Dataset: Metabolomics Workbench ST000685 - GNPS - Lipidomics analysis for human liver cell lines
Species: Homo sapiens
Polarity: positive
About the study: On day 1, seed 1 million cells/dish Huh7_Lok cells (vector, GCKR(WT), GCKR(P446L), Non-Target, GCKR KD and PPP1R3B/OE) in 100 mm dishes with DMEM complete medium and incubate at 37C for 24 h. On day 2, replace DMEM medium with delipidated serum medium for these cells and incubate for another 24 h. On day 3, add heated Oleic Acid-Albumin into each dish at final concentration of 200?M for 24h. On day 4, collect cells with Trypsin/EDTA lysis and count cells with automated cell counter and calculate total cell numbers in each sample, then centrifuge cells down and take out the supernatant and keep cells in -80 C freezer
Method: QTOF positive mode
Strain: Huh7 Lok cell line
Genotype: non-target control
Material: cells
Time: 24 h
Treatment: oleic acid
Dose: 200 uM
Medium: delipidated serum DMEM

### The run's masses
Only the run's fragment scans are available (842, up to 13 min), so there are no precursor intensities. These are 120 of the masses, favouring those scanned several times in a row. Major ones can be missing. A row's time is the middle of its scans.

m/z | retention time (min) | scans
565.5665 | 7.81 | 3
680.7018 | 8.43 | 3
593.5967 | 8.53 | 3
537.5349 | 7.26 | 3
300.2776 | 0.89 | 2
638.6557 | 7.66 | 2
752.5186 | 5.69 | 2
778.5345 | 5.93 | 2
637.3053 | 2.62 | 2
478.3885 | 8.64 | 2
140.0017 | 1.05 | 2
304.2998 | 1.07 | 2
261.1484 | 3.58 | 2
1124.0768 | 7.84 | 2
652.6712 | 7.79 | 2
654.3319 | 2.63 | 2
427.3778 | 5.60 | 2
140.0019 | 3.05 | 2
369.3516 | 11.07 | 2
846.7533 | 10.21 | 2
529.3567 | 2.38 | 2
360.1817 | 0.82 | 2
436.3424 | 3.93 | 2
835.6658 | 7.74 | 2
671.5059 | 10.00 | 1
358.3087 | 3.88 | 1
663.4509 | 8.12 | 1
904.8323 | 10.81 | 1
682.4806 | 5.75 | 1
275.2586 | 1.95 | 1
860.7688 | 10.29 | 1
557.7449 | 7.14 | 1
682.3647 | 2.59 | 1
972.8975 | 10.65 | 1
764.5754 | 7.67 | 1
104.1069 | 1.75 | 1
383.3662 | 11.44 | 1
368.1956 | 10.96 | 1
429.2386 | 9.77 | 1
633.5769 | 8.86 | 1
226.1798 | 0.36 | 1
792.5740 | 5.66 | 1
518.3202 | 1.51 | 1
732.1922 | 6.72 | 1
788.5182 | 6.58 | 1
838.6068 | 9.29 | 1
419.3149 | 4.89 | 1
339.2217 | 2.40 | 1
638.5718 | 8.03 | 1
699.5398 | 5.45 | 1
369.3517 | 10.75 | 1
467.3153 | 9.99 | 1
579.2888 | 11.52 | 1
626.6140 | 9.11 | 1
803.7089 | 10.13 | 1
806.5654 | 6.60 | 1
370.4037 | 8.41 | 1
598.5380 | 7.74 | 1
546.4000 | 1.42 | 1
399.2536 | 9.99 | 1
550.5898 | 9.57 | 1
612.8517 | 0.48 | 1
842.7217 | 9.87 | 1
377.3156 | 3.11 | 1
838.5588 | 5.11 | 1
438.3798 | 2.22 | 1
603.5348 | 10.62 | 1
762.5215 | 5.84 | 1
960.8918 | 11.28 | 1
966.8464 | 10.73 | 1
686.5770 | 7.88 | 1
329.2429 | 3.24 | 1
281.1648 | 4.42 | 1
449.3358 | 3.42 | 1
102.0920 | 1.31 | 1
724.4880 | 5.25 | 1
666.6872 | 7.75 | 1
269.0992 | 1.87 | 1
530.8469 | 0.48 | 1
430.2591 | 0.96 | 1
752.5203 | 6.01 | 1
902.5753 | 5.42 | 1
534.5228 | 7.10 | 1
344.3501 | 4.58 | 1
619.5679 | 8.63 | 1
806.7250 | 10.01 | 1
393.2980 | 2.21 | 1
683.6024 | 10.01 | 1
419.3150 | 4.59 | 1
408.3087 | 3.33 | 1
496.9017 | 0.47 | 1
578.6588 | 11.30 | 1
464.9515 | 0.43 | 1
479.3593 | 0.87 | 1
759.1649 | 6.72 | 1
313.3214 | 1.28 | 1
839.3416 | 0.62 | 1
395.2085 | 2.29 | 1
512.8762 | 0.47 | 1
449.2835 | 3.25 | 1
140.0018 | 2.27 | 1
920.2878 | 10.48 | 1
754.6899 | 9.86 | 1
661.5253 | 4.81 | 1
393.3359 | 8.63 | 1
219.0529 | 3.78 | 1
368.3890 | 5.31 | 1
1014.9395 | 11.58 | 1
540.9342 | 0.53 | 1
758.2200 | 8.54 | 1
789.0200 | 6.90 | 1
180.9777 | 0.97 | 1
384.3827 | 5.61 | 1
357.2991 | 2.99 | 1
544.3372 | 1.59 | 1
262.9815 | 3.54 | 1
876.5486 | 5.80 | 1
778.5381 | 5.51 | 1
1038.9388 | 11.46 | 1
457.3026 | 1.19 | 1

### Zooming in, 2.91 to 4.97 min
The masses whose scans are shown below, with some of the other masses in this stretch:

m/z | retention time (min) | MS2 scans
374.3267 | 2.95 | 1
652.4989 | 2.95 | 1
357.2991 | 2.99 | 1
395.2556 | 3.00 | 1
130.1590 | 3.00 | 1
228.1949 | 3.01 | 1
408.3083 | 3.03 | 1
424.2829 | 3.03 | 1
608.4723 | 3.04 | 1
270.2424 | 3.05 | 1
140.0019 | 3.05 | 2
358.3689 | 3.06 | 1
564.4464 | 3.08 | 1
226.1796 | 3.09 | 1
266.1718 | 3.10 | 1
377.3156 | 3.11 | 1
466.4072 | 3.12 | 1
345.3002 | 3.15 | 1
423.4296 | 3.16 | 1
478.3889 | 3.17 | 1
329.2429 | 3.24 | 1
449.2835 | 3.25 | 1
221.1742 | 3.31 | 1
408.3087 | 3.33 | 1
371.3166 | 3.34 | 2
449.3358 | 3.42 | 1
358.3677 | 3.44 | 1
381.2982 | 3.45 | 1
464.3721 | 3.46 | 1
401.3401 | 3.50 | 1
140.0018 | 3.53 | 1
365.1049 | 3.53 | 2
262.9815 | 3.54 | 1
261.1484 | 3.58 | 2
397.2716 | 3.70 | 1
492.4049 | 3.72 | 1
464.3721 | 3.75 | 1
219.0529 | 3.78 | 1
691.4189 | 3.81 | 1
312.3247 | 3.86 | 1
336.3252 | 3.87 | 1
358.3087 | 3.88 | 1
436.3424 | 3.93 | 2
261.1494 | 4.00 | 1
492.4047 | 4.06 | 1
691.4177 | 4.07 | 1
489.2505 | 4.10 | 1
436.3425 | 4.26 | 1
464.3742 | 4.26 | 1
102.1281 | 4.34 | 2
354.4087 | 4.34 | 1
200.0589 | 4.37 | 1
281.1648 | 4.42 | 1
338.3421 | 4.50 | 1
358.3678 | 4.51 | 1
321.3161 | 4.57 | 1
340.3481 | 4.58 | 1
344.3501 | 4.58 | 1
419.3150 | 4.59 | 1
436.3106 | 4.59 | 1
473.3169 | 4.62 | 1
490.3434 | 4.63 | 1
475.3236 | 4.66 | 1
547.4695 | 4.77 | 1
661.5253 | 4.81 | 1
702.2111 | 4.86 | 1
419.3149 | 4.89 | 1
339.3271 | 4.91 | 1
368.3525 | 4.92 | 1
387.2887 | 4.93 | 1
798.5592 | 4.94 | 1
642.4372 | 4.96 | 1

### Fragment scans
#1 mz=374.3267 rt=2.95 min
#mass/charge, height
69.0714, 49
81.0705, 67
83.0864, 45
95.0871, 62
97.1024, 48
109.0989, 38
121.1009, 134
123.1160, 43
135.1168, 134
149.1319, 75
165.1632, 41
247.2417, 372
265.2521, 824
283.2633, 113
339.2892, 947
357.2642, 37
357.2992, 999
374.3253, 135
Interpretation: Lipid MG 18:1 (C21H40O4, [M+NH4]+); chains and positions are not fixed. (p = 0.91).
Annotated peaks: 81.0705 C6H9+ | 83.0864 C6H11+ | 121.1009 C9H13+ | 123.1160 C9H15+ | 135.1168 C10H15+ | 149.1319 C11H17+ | 165.1632 C12H21+ | 247.2417 C18H31+ | 265.2521 C18H33O+ | 283.2633 C18H35O2+ (loss of C3H9NO2) | 339.2892 C21H39O3+ (loss of H2O + NH3) | 357.2992 C21H41O4+ (loss of NH3) | 374.3253 C21H44NO4+ precursor

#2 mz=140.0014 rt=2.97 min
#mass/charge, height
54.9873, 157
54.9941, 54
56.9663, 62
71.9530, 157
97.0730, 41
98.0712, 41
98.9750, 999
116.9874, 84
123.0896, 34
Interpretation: Likely inorganic or metal-containing ion. (p = 0.80)

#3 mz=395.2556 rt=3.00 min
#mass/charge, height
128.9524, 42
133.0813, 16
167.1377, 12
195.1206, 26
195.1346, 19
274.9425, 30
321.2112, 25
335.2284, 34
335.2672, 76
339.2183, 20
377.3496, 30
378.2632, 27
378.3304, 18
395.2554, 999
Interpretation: Elutes with scan 1, and together they fit one molecule, C21H40O4, as [M+NH4]+ there and [M+K]+ here. So this ion is probably C21H40KO4+.

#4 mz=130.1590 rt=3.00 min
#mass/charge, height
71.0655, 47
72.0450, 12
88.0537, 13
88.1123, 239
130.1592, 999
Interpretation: Composition C8H20N+; not identified further. (p = 1.00). Class: Organonitrogen compounds.
Annotated peaks: 88.1123 C5H14N+ (loss of C3H6) | 130.1592 C8H20N+ precursor

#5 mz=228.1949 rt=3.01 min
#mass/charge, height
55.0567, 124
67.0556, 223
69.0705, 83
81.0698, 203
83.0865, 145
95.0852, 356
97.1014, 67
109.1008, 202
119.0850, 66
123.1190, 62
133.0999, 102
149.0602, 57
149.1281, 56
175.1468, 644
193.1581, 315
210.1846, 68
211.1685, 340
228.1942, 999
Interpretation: Composition C13H26NO2+; not identified further. (p = 1.00). Class: Fatty Acyls.
Annotated peaks: 69.0705 C5H9+ (loss of C8H17NO2) | 81.0698 C6H9+ (loss of C7H17NO2) | 95.0852 C7H11+ (loss of C6H15NO2) | 97.1014 C7H13+ (loss of C6H13NO2) | 109.1008 C8H13+ (loss of C5H13NO2) | 119.0850 C9H11+ | 133.0999 C10H13+ | 175.1468 C13H19+ (loss of 2 H2O + NH3) | 193.1581 C13H21O+ (loss of H2O + NH3) | 210.1846 C13H24NO+ (loss of H2O) | 211.1685 C13H23O2+ (loss of NH3) | 228.1942 C13H26NO2+ precursor

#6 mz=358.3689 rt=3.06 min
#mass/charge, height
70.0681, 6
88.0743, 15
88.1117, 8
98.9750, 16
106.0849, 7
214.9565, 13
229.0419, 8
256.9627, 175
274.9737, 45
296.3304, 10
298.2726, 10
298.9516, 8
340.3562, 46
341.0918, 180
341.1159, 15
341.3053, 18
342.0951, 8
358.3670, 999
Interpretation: Tentative composition C22H48NO2+.

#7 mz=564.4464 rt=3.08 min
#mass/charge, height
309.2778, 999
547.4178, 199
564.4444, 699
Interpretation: Tentative composition C30H62NO8+. (p = 0.75).
Annotated peaks: 309.2778 C20H37O2+ | 547.4178 C30H59O8+ (loss of NH3) | 564.4444 C30H62NO8+ precursor

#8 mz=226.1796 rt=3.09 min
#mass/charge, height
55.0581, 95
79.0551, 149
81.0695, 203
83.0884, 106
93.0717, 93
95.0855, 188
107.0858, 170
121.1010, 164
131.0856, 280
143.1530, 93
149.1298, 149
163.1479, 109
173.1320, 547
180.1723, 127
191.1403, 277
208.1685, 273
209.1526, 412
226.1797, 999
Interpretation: Composition C13H24NO2+; not identified further. A better scan would help confirm this. (p = 0.98).
Annotated peaks: 79.0551 C6H7+ (loss of C7H17NO2) | 81.0695 C6H9+ (loss of C7H15NO2) | 95.0855 C7H11+ (loss of C6H13NO2) | 107.0858 C8H11+ (loss of C5H13NO2) | 121.1010 C9H13+ (loss of C4H11NO2) | 131.0856 C10H11+ | 163.1479 C12H19+ (loss of CH5NO2) | 173.1320 C13H17+ (loss of 2 H2O + NH3) | 208.1685 C13H22NO+ (loss of H2O) | 209.1526 C13H21O2+ (loss of NH3) | 226.1797 C13H24NO2+ precursor

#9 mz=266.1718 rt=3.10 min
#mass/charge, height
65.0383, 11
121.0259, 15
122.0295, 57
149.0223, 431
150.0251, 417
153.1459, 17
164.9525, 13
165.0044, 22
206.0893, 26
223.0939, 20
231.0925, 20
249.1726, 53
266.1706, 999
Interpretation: Composition C13H25NNaO3+; not identified further. This ion alone may not settle the call.

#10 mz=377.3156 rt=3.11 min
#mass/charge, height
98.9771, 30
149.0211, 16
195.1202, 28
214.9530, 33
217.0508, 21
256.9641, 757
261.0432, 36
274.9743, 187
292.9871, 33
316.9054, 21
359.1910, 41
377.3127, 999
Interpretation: Tentative composition C21H42N2NaO2+. This ion alone may not settle the call.

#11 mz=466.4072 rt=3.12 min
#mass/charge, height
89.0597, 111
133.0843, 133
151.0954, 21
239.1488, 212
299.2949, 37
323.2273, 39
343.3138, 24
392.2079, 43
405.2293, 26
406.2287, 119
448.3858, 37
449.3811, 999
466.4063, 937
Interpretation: [M+NH4]+ of C25H52O6; a weak lead is CCCCCCCCCCCCCCCOCCOCCOCCOCCOCCO or something close to it. (p = 0.59).
Annotated peaks: 239.1488 C10H23O6+ | 449.3811 C25H53O6+ (loss of NH3) | 466.4063 C25H56NO6+ precursor

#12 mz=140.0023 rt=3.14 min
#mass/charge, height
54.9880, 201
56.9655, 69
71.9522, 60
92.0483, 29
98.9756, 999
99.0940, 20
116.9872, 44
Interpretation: Likely inorganic or metal-containing ion. (p = 0.80)

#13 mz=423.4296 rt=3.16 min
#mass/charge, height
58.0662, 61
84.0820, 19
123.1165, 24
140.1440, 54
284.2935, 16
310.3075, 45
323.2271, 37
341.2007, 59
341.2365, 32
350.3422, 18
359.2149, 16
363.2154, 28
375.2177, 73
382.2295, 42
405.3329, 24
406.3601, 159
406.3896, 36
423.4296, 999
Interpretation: Low-mass fragments fit 140.1440 C9H18N+, 123.1165 C9H15+. No formula scored well. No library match.

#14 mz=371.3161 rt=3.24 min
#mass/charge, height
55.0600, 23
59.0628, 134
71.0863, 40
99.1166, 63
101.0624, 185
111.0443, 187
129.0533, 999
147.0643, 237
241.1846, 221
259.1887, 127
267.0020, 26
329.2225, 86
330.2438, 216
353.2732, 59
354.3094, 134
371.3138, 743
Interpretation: Tentatively Di(2-ethylhexyl) adipate, CCCCC(CC)COC(=O)CCCCC(=O)OCC(CC)CCCC (C22H42O4, [M+H]+). (p = 0.56). Class: Fatty Acyls.
Ranked candidates for C22H42O4 [M+H]+: Di(2-ethylhexyl) adipate, CCCCC(CC)COC(=O)CCCCC(=O)OCC(CC)CCCC (0.56) | Dioctyl adipate, CCCCCCCCOC(=O)CCCCC(=O)OCCCCCCCC (0.09) | none of these (0.35)
Annotated peaks: 71.0863 C5H11+ | 99.1166 C7H15+ | 111.0443 C6H7O2+ | 129.0533 C6H9O3+ | 147.0643 C6H11O4+ | 259.1887 C14H27O4+ (loss of C8H16) | 371.3138 C22H43O4+ precursor

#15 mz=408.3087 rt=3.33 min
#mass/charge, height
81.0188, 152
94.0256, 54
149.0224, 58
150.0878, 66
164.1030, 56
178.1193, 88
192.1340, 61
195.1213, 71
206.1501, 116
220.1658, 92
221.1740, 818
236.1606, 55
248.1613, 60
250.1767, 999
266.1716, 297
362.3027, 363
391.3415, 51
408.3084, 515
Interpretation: Mass differences fit CH2O2 to 362.3027. Tentative formulas, best first: C22H43NNaO4+ 0.09. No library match.

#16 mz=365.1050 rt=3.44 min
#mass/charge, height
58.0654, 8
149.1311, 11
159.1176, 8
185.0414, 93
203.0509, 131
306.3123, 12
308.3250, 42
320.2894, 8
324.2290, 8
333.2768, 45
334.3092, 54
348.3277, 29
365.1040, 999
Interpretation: Likely formula C12H22O11 ([M+Na]+, ion C12H22NaO11+). (p = 0.71).
Annotated peaks: 185.0414 C6H10NaO5+ (loss of C6H12O6) | 203.0509 C6H12NaO6+ (loss of C6H10O5) | 365.1040 C12H22NaO11+ precursor

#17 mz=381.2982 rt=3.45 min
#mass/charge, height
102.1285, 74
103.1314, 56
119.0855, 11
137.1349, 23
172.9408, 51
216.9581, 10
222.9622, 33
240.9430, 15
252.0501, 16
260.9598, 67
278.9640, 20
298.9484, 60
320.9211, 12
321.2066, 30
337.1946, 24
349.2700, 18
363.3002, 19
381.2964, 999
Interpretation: Mass differences fit CH4O to 349.2700. Low-mass fragments fit 119.0855 C9H11+, 102.1285 C6H16N+. No formula scored well. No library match.

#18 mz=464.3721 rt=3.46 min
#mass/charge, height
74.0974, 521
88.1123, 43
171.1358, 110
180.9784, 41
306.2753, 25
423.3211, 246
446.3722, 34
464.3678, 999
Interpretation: Tentative composition C28H50NO4+. (p = 0.74). Class: Steroids and steroid derivatives. A better scan would help confirm this.
Annotated peaks: 74.0974 C4H12N+ | 88.1123 C5H14N+ | 464.3678 C28H50NO4+ precursor

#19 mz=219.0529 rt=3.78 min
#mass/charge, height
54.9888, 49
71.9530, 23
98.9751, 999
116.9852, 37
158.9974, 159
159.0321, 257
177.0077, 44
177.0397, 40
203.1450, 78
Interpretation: Likely metal adduct ion. (p = 0.60)

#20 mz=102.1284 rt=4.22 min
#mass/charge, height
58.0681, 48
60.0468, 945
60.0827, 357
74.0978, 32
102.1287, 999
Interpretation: Tentative composition C6H16N+.

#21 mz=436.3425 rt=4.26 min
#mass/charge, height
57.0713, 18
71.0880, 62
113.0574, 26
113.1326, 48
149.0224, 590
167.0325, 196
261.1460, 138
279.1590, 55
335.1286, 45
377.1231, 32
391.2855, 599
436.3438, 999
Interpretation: Likely formula C26H42O4 ([M+NH4]+, ion C26H46NO4+). (p = 0.87). Class: Benzene and substituted derivatives.
Annotated peaks: 113.1326 C8H17+ | 149.0224 C8H5O3+ | 167.0325 C8H7O4+ | 279.1590 C16H23O4+ (loss of C10H23N) | 391.2855 C24H39O4+ (loss of C2H7N) | 436.3438 C26H46NO4+ precursor

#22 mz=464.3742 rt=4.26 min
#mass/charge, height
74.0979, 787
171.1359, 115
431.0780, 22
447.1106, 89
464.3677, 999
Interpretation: Tentative composition C28H50NO4+. A better scan would help confirm this.

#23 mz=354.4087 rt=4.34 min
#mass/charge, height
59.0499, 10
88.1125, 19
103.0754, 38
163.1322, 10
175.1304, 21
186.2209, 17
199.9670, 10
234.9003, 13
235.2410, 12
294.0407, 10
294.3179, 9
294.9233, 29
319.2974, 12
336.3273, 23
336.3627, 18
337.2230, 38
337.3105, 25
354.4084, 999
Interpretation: Tentative composition C24H52N+. A better scan would help confirm this.

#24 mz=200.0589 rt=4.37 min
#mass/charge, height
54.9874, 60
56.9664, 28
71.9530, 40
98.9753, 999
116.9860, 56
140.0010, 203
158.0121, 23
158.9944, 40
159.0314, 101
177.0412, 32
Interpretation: Probably not a sample metabolite as such: calcium adduct ion, CaC7H14NO3+. (p = 0.58)

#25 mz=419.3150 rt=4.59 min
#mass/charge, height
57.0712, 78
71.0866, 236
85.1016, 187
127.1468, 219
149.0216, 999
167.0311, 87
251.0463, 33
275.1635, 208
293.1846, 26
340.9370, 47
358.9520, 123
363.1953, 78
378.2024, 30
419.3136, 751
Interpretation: Tentative composition C26H43O4+. The call may need more than this one scan. (p = 0.56).
Ranked candidates for C26H42O4 [M+H]+: Diisononyl phthalate, CC(C)CCCCCCOC(=O)c1ccccc1C(=O)OCCCCCCC(C)C (0.18) | Bis(3,5,5-trimethylhexyl) phthalate, CC(CCOC(=O)c1ccccc1C(=O)OCCC(C)CC(C)(C)C)CC(C)(C)C (0.03) | none of these (0.79)
Annotated peaks: 85.1016 C6H13+ | 127.1468 C9H19+ | 149.0216 C8H5O3+ | 275.1635 C17H23O3+ (loss of C9H20O) | 419.3136 C26H43O4+ precursor

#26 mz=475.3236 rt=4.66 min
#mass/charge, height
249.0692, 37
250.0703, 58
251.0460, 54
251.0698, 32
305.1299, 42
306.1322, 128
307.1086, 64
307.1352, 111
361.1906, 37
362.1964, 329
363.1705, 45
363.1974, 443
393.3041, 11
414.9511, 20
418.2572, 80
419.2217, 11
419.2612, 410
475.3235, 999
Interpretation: Tentative composition C29H46O3P+. What was isolated is the M+2 isotope of that ion.

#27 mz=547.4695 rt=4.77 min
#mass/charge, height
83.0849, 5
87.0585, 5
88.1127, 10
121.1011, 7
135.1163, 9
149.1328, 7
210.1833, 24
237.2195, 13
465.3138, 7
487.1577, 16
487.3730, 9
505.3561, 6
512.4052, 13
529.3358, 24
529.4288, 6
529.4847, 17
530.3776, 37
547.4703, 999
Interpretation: Low-mass fragments fit 149.1328 C11H17+, 135.1163 C10H15+, 121.1011 C9H13+, 88.1127 C5H14N+, 83.0849 C6H11+. No formula scored well. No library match.

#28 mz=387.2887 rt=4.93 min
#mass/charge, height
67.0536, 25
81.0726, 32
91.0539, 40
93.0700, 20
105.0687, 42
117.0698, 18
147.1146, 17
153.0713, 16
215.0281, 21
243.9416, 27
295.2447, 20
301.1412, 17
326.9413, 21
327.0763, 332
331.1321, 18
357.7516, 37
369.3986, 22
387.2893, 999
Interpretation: Tentative composition C25H39O3+.

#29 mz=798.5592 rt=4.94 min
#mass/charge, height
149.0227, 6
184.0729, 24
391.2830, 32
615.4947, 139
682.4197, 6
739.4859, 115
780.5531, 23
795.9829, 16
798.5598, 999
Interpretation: Likely the lipid PC 34:1;O (C42H82NO9P, [M+Na]+). (p = 0.82).
Annotated peaks: 149.0227 C8H5O3+ | 739.4859 C39H73NaO9P+ (loss of C3H9N) | 780.5531 C42H80NNaO8P+ (loss of H2O) | 798.5598 C42H82NNaO9P+ precursor

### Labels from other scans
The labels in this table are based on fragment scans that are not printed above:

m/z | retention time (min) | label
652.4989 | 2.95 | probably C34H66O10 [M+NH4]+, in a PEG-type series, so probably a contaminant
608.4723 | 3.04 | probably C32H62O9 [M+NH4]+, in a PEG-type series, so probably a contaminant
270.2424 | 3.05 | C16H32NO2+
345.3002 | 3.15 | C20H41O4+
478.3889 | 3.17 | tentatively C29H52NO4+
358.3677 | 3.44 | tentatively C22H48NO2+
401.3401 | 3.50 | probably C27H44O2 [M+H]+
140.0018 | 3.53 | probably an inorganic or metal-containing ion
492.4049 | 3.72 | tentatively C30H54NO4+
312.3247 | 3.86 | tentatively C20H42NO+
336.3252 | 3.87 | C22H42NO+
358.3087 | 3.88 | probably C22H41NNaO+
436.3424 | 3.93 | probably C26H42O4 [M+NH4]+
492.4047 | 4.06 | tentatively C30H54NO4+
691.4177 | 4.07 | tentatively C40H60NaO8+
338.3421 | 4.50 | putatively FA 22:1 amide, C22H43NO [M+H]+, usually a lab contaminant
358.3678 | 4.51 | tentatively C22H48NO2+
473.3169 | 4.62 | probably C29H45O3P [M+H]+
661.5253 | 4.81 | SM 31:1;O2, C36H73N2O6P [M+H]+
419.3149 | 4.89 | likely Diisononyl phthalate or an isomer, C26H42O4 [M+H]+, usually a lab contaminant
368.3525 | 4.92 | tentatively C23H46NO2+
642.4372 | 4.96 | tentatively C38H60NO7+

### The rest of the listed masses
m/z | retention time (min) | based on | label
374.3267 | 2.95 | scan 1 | MG 18:1, C21H40O4 [M+NH4]+
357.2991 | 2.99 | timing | probably [M+H]+ of the molecule that gives 374.3267 (MG 18:1)
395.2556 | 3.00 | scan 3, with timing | probably [M+K]+ of the molecule that gives 374.3267 (MG 18:1)
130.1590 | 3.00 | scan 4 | C8H20N+
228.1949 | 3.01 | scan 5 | C13H26NO2+
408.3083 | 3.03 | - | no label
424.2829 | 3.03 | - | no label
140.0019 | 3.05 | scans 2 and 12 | probably an inorganic or metal-containing ion
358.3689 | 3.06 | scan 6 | tentatively C22H48NO2+
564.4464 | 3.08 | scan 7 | tentatively C30H62NO8+, in a PEG-type series, so probably a contaminant
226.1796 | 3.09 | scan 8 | probably C13H24NO2+
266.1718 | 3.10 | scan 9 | probably C13H25NNaO3+
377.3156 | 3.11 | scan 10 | tentatively C21H42N2NaO2+
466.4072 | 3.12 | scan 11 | tentatively CCCCCCCCCCCCCCCOCCOCCOCCOCCOCCO or an isomer, C25H52O6 [M+NH4]+, usually a lab contaminant
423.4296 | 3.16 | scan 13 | no label
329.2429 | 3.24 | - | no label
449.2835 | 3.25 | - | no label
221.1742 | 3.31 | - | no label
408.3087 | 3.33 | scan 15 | no label
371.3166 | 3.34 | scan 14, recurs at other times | tentatively Di(2-ethylhexyl) adipate, C22H42O4 [M+H]+, usually a lab contaminant (perhaps background, or a peak's tail)
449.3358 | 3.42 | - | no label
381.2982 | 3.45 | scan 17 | no label
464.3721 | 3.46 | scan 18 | tentatively C28H50NO4+
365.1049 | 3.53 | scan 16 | probably C12H22O11 [M+Na]+
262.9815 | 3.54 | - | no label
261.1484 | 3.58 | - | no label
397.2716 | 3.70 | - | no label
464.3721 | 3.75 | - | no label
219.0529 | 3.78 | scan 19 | probably a metal adduct ion
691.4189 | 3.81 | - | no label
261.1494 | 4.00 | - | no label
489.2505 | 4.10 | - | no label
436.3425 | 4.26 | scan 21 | probably C26H42O4 [M+NH4]+
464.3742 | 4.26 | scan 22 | tentatively C28H50NO4+
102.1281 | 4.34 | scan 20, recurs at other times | tentatively C6H16N+ (perhaps background, or a peak's tail)
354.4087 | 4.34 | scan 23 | tentatively C24H52N+
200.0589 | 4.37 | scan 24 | probably a calcium adduct ion
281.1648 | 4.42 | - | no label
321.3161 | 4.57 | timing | probably [M+H-NH3]+ of the molecule that gives 338.3421 (putatively FA 22:1 amide), usually a lab contaminant
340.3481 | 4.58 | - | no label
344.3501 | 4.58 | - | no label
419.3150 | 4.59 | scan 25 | tentatively C26H43O4+
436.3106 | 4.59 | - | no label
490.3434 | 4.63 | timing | probably [M+NH4]+ of the molecule that gives 473.3169 (C29H45O3P)
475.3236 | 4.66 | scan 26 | perhaps an isotope peak of C29H46O3P+
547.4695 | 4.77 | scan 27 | no label
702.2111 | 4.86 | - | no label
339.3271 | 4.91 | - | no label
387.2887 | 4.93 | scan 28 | tentatively C25H39O3+
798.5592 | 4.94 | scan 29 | likely PC 34:1;O, C42H82NO9P [M+Na]+

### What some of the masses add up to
- At 2.95 min, 3 masses probably come from one molecule, MG 18:1 (C21H40O4): 374.3267 [M+NH4]+, 357.2991 [M+H]+ and 395.2556 [M+K]+.
- At 4.50 min, 2 masses probably come from one molecule, putatively FA 22:1 amide (C22H43NO), usually a lab contaminant: 338.3421 [M+H]+ and 321.3161 [M+H-NH3]+.
- At 4.62 min, 2 masses probably come from one molecule, C29H45O3P: 473.3169 [M+H]+ and 490.3434 [M+NH4]+.